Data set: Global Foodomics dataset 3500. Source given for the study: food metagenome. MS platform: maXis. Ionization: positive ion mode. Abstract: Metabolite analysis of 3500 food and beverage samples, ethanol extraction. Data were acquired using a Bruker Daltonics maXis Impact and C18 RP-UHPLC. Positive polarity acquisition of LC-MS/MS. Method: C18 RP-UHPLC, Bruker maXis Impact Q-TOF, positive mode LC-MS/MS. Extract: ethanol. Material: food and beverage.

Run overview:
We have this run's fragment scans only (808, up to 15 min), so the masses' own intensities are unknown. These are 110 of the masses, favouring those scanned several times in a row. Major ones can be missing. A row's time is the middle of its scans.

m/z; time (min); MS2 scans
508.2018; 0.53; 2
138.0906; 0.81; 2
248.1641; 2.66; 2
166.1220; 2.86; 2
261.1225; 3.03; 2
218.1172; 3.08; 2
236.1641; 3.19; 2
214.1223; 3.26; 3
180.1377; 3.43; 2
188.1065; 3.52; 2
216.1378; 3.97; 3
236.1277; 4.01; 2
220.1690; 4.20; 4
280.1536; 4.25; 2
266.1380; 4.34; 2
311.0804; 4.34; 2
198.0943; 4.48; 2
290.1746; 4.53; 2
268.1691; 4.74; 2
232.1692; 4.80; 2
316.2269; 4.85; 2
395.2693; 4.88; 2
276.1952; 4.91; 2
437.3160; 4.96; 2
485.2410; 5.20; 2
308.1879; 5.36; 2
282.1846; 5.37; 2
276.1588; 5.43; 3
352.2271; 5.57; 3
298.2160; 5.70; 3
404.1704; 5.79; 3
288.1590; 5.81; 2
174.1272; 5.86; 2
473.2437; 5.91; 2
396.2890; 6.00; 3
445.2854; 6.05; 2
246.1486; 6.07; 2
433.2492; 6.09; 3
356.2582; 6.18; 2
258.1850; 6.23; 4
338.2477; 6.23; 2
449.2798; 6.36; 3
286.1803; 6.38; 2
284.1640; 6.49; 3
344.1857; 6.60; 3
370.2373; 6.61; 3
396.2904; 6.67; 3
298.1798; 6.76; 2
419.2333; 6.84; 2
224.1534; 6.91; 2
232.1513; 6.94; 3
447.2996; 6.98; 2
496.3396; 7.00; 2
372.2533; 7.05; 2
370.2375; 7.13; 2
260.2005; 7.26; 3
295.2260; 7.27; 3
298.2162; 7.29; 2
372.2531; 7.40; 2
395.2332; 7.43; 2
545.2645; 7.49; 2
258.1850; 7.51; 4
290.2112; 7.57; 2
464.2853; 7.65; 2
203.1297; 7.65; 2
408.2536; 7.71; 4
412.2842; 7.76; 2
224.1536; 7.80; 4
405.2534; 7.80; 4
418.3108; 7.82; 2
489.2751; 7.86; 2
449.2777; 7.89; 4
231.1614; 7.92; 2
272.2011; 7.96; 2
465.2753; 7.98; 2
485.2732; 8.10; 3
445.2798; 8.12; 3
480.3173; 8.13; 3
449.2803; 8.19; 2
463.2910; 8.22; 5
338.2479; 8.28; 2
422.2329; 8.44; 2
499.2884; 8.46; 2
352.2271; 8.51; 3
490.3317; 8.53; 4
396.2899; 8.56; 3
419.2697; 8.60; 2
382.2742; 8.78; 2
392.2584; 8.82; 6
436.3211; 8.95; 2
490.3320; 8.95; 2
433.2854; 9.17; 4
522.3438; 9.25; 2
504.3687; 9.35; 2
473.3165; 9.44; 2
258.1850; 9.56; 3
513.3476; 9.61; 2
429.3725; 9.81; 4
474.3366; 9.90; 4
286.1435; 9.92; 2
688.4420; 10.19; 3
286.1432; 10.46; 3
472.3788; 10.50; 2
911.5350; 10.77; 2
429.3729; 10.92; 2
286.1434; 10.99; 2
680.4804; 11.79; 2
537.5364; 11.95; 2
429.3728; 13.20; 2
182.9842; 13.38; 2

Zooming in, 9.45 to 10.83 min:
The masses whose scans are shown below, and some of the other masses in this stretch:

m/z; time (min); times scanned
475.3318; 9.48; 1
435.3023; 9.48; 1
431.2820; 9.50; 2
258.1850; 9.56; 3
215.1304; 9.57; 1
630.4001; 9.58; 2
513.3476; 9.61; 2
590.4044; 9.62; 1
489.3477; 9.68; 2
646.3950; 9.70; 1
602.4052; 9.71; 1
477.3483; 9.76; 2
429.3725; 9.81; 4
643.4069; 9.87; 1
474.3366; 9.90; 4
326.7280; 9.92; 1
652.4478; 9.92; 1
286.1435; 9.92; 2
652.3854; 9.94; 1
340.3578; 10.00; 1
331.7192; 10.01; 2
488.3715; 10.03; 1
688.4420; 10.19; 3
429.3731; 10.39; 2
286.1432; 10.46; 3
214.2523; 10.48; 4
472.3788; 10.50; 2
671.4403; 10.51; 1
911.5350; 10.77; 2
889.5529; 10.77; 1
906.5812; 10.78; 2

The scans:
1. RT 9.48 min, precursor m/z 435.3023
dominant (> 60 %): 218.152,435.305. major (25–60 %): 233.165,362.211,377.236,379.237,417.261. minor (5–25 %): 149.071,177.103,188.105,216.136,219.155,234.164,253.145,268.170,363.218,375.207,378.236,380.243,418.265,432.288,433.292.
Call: The ion at 218.152 would be the monomer if this is a proton-bound dimer. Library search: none. Formula candidates: C28H39N2O2+, score 0.09. Mass differences fit C4H8 to 379.237.

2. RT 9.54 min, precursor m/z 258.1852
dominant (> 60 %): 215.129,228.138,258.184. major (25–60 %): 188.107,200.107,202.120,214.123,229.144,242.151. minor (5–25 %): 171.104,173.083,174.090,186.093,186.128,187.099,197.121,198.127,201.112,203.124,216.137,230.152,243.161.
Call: Ion formula C17H24NO+; adduct and structure open.
Annotated peaks:
  258.184 C17H24NO+ precursor
  242.151 C16H20NO+ loss of CH4
  230.152 C15H20NO+ loss of C2H4
  228.138 C15H18NO+ loss of C2H6
  216.137 C14H18NO+ loss of C3H6
  214.123 C14H16NO+ loss of C3H8
  200.107 C13H14NO+ loss of C4H10
  198.127 C14H16N+ loss of C3H8O
  188.107 C12H14NO+ loss of C5H10
  186.128 C13H16N+ loss of C4H8O
  174.090 C11H12NO+ loss of C6H12

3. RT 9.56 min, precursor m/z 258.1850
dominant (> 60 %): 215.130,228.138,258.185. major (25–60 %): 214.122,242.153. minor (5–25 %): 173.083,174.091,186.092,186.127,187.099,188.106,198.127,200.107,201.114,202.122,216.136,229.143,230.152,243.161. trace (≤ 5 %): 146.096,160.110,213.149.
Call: Ion formula C17H24NO+; adduct and structure open.
Annotated peaks:
  258.185 C17H24NO+ precursor
  242.153 C16H20NO+ loss of CH4
  230.152 C15H20NO+ loss of C2H4
  228.138 C15H18NO+ loss of C2H6
  216.136 C14H18NO+ loss of C3H6
  214.122 C14H16NO+ loss of C3H8
  200.107 C13H14NO+ loss of C4H10
  198.127 C14H16N+ loss of C3H8O
  188.106 C12H14NO+ loss of C5H10
  186.127 C13H16N+ loss of C4H8O
  186.092 C12H12NO+ loss of C5H12
  174.091 C11H12NO+ loss of C6H12
  160.110 C11H14N+ loss of C6H10O
  146.096 C10H12N+ loss of C7H12O

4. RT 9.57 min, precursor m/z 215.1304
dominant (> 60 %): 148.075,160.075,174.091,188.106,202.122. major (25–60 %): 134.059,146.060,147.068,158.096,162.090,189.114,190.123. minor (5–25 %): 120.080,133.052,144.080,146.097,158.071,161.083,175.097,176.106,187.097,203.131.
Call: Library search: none. No confident formula. Mass differences fit C5H8 to 147.068. Fragments with one fitting formula: 158.096 C11H12N+, 146.097 C10H12N+, 144.080 C10H10N+.

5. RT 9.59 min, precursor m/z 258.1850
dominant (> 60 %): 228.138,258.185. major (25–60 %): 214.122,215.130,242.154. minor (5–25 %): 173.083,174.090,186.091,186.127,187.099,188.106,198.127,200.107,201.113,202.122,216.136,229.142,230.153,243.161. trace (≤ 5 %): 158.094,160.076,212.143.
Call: Ion formula C17H24NO+; adduct and structure open.
Annotated peaks:
  258.185 C17H24NO+ precursor
  242.154 C16H20NO+ loss of CH4
  230.153 C15H20NO+ loss of C2H4
  228.138 C15H18NO+ loss of C2H6
  216.136 C14H18NO+ loss of C3H6
  214.122 C14H16NO+ loss of C3H8
  212.143 C15H18N+ loss of C2H6O
  200.107 C13H14NO+ loss of C4H10
  198.127 C14H16N+ loss of C3H8O
  188.106 C12H14NO+ loss of C5H10
  186.127 C13H16N+ loss of C4H8O
  186.091 C12H12NO+ loss of C5H12
  174.090 C11H12NO+ loss of C6H12
  160.076 C10H10NO+ loss of C7H14
  158.094 C11H12N+ loss of C6H12O

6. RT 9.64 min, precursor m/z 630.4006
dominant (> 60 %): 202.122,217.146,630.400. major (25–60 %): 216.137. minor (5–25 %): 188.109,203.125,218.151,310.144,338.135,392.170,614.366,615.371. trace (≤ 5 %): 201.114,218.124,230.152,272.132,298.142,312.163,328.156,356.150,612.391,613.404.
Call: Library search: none. No confident formula.

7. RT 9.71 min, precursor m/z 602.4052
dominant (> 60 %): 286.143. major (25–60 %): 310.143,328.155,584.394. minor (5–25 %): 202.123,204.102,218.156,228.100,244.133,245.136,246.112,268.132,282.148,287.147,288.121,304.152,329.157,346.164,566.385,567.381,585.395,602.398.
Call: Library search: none. Formula candidates: C35H56NO7+, score 0.87. Under C35H56NO7+: peaks explained: 584.394 C35H54NO6+, 566.385 C35H52NO5+, 346.164 C19H24NO5+, 328.155 C19H22NO4+, 310.143 C19H20NO3+, 304.152 C17H22NO4+, 288.121 C16H18NO4+, 286.143 C17H20NO3+, 282.148 C18H20NO2+, 268.132 C17H18NO2+, 246.112 C14H16NO3+, 244.133 C15H18NO2+, 228.100 C14H14NO2+, 204.102 C12H14NO2+. Mass differences fit H2O to 584.394, 2 H2O to 566.385.

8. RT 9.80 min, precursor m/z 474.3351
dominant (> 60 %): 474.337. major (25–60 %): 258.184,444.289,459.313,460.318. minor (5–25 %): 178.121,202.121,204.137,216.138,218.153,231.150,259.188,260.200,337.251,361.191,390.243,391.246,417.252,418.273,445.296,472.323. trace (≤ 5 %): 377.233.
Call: Tentative composition C32H44NO2+.
Annotated peaks:
  474.337 C32H44NO2+ precursor
  460.318 C31H42NO2+ loss of CH2
  444.289 C30H38NO2+ loss of C2H6
  418.273 C28H36NO2+ loss of C4H8
  390.243 C26H32NO2+ loss of C6H12
  337.251 C24H33O+ loss of C8H11NO
  260.200 C17H26NO+
  258.184 C17H24NO+
  218.153 C14H20NO+
  216.138 C14H18NO+
  204.137 C13H18NO+
  178.121 C11H16NO+

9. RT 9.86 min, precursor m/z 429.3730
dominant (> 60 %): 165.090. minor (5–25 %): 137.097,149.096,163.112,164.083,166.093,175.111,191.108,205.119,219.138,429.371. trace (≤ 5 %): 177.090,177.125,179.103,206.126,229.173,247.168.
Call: Ion formula C29H49O2+; adduct and structure open. Class: Prenol lipids.
Annotated peaks:
  429.371 C29H49O2+ precursor
  247.168 C16H23O2+ loss of C13H26
  219.138 C14H19O2+
  177.090 C11H13O2+
  175.111 C12H15O+
  165.090 C10H13O2+
  163.112 C11H15O+
  149.096 C10H13O+
Chance of each structure for C29H48O2 [M+H]+:
  Cc1c(C)c2c(c(C)c1O)CCC(C)(C=CCC(C)CCCC(C)CCCC(C)C)O2: 0.26
  other: 0.74

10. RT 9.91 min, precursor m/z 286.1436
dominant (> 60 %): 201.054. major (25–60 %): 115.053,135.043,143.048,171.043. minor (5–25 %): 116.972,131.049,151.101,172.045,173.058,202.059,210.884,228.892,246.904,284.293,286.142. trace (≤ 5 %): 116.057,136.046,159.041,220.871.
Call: Formula C17H19NO3, ion [M+H]+. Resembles Piperine (C1CCCCN1C(=O)C=CC=Cc1ccc2c(c1)OCO2) but not peak for peak; possibly an isomer.
Annotated peaks:
  286.142 C17H20NO3+ precursor
  201.054 C12H9O3+ loss of C5H11N
  173.058 C11H9O2+ loss of C6H11NO
  171.043 C11H7O2+ loss of C6H13NO
  143.048 C10H7O+ loss of C7H13NO2
  135.043 C8H7O2+ loss of C9H13NO
  115.053 C9H7+ loss of C8H13NO3

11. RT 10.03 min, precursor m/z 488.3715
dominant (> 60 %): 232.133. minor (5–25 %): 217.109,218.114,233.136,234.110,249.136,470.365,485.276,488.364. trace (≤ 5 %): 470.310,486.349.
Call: Tentative composition C30H50NO4+.
Annotated peaks:
  234.110 C13H16NO3+
  232.133 C14H18NO2+

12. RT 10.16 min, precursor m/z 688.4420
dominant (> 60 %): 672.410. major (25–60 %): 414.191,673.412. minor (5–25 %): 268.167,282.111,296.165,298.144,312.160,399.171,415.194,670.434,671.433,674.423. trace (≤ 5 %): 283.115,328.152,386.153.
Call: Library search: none. Formula candidates: C39H62NO9+, score 0.71. If right, neutral C39H61NO9, [M+H]+. Under C39H62NO9+: fragments: 674.423 C38H60NO9+, 672.410 C38H58NO9+, 670.434 C39H60NO8+, 414.191 C23H28NO6+, 328.152 C19H22NO4+, 312.160 C19H22NO3+, 298.144 C18H20NO3+, 296.165 C19H22NO2+, 282.111 C17H16NO3+, 268.167 C18H22NO+.

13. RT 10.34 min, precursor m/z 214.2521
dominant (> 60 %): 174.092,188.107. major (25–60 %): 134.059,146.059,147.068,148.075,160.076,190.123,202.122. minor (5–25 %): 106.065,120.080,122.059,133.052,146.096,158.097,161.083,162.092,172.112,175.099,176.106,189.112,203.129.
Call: Tentative composition C14H32N+. Much of the strong signal is not assigned to this ion.

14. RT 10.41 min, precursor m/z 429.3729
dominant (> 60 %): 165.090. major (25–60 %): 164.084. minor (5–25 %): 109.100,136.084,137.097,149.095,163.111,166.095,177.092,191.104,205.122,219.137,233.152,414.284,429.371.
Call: Likely formula C29H48O2 ([M+H]+, ion C29H49O2+).
Annotated peaks:
  429.371 C29H49O2+ precursor
  233.152 C15H21O2+ loss of C14H28
  219.137 C14H19O2+
  205.122 C13H17O2+
  165.090 C10H13O2+
  163.111 C11H15O+
  149.095 C10H13O+
  137.097 C9H13O+
  109.100 C8H13+

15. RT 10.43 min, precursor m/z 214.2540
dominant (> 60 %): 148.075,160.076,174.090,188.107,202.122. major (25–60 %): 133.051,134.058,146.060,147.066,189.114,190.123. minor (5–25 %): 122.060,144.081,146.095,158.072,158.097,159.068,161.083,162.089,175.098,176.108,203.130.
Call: Tentative composition C14H32N+. Much of the strong signal is not assigned to this ion.

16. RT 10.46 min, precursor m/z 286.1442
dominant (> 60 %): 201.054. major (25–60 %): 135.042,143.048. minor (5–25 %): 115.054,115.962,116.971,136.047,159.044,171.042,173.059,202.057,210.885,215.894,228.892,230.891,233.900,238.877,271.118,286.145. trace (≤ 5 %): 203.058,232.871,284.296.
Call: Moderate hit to Piperine, O=C(C=CC=Cc1ccc2c(c1)OCO2)N1CCCCC1; C17H19NO3 as [M+H]+. The formula is firmer than the structure.
Annotated peaks:
  286.145 C17H20NO3+ precursor
  201.054 C12H9O3+ loss of C5H11N
  173.059 C11H9O2+ loss of C6H11NO
  171.042 C11H7O2+ loss of C6H13NO
  159.044 C10H7O2+ loss of C7H13NO
  143.048 C10H7O+ loss of C7H13NO2
  135.042 C8H7O2+ loss of C9H13NO
  115.054 C9H7+ loss of C8H13NO3

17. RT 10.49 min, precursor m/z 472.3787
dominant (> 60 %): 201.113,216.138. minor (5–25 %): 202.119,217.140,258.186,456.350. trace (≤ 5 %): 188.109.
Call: Tentative composition C30H50NO3+.
Annotated peaks:
  258.186 C17H24NO+
  216.138 C14H18NO+

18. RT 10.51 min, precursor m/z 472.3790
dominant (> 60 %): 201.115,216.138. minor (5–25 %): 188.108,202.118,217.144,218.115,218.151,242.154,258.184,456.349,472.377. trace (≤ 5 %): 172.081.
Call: Tentative composition C30H50NO3+.
Annotated peaks:
  472.377 C30H50NO3+ precursor
  456.349 C29H46NO3+ loss of CH4
  258.184 C17H24NO+
  242.154 C16H20NO+
  218.115 C13H16NO2+
  216.138 C14H18NO+

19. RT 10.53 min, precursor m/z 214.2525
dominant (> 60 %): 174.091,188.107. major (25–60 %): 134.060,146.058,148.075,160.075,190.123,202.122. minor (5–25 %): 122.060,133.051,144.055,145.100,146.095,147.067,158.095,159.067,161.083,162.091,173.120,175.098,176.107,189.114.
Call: Tentative composition C14H32N+. Much of the strong signal is not assigned to this ion.

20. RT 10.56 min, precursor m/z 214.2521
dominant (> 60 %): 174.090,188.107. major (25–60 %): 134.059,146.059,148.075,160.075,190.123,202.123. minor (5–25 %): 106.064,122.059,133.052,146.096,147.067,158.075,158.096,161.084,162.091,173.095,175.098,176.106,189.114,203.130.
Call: Tentative composition C14H32N+. Much of the strong signal is not assigned to this ion.

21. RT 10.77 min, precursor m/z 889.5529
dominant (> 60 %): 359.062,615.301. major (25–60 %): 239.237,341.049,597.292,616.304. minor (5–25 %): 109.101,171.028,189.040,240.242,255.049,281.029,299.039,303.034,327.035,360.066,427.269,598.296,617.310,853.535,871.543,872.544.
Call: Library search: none. No confident formula. Mass differences fit H2O to 871.543. Fragments with one fitting formula: 109.101 C8H13+.

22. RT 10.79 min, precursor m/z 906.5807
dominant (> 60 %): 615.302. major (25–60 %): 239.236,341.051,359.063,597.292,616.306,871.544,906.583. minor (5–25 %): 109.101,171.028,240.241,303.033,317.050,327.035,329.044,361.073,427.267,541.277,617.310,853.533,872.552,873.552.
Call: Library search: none. No confident formula. Mass differences fit H2O + NH3 to 871.544. Fragments with one fitting formula: 109.101 C8H13+.

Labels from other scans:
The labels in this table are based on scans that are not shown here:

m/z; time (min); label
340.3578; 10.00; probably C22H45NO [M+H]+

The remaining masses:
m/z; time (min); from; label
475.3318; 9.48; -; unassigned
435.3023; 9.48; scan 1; unassigned
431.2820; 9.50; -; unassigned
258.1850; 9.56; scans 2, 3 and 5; C17H24NO+
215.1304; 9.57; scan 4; unassigned
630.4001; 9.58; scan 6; unassigned
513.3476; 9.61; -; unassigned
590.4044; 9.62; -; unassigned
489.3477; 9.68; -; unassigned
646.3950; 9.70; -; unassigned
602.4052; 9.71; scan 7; unassigned
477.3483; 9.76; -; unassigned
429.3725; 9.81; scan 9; C29H49O2+
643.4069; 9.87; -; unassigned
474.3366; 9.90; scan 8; tentatively C32H44NO2+
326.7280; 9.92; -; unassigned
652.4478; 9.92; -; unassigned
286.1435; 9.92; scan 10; tentatively Piperine or an isomer, C17H19NO3 [M+H]+
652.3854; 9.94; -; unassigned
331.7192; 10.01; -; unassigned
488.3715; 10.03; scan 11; tentatively C30H50NO4+
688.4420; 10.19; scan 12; unassigned
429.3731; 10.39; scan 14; probably C29H48O2 [M+H]+
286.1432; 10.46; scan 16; tentatively Piperine or an isomer, C17H19NO3 [M+H]+
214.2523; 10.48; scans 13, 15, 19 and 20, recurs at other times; tentatively C14H32N+ (the spectrum may be mixed) (perhaps background, or a peak's tail)
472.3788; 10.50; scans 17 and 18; tentatively C30H50NO3+
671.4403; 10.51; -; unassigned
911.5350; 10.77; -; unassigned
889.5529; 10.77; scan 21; unassigned
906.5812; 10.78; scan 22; unassigned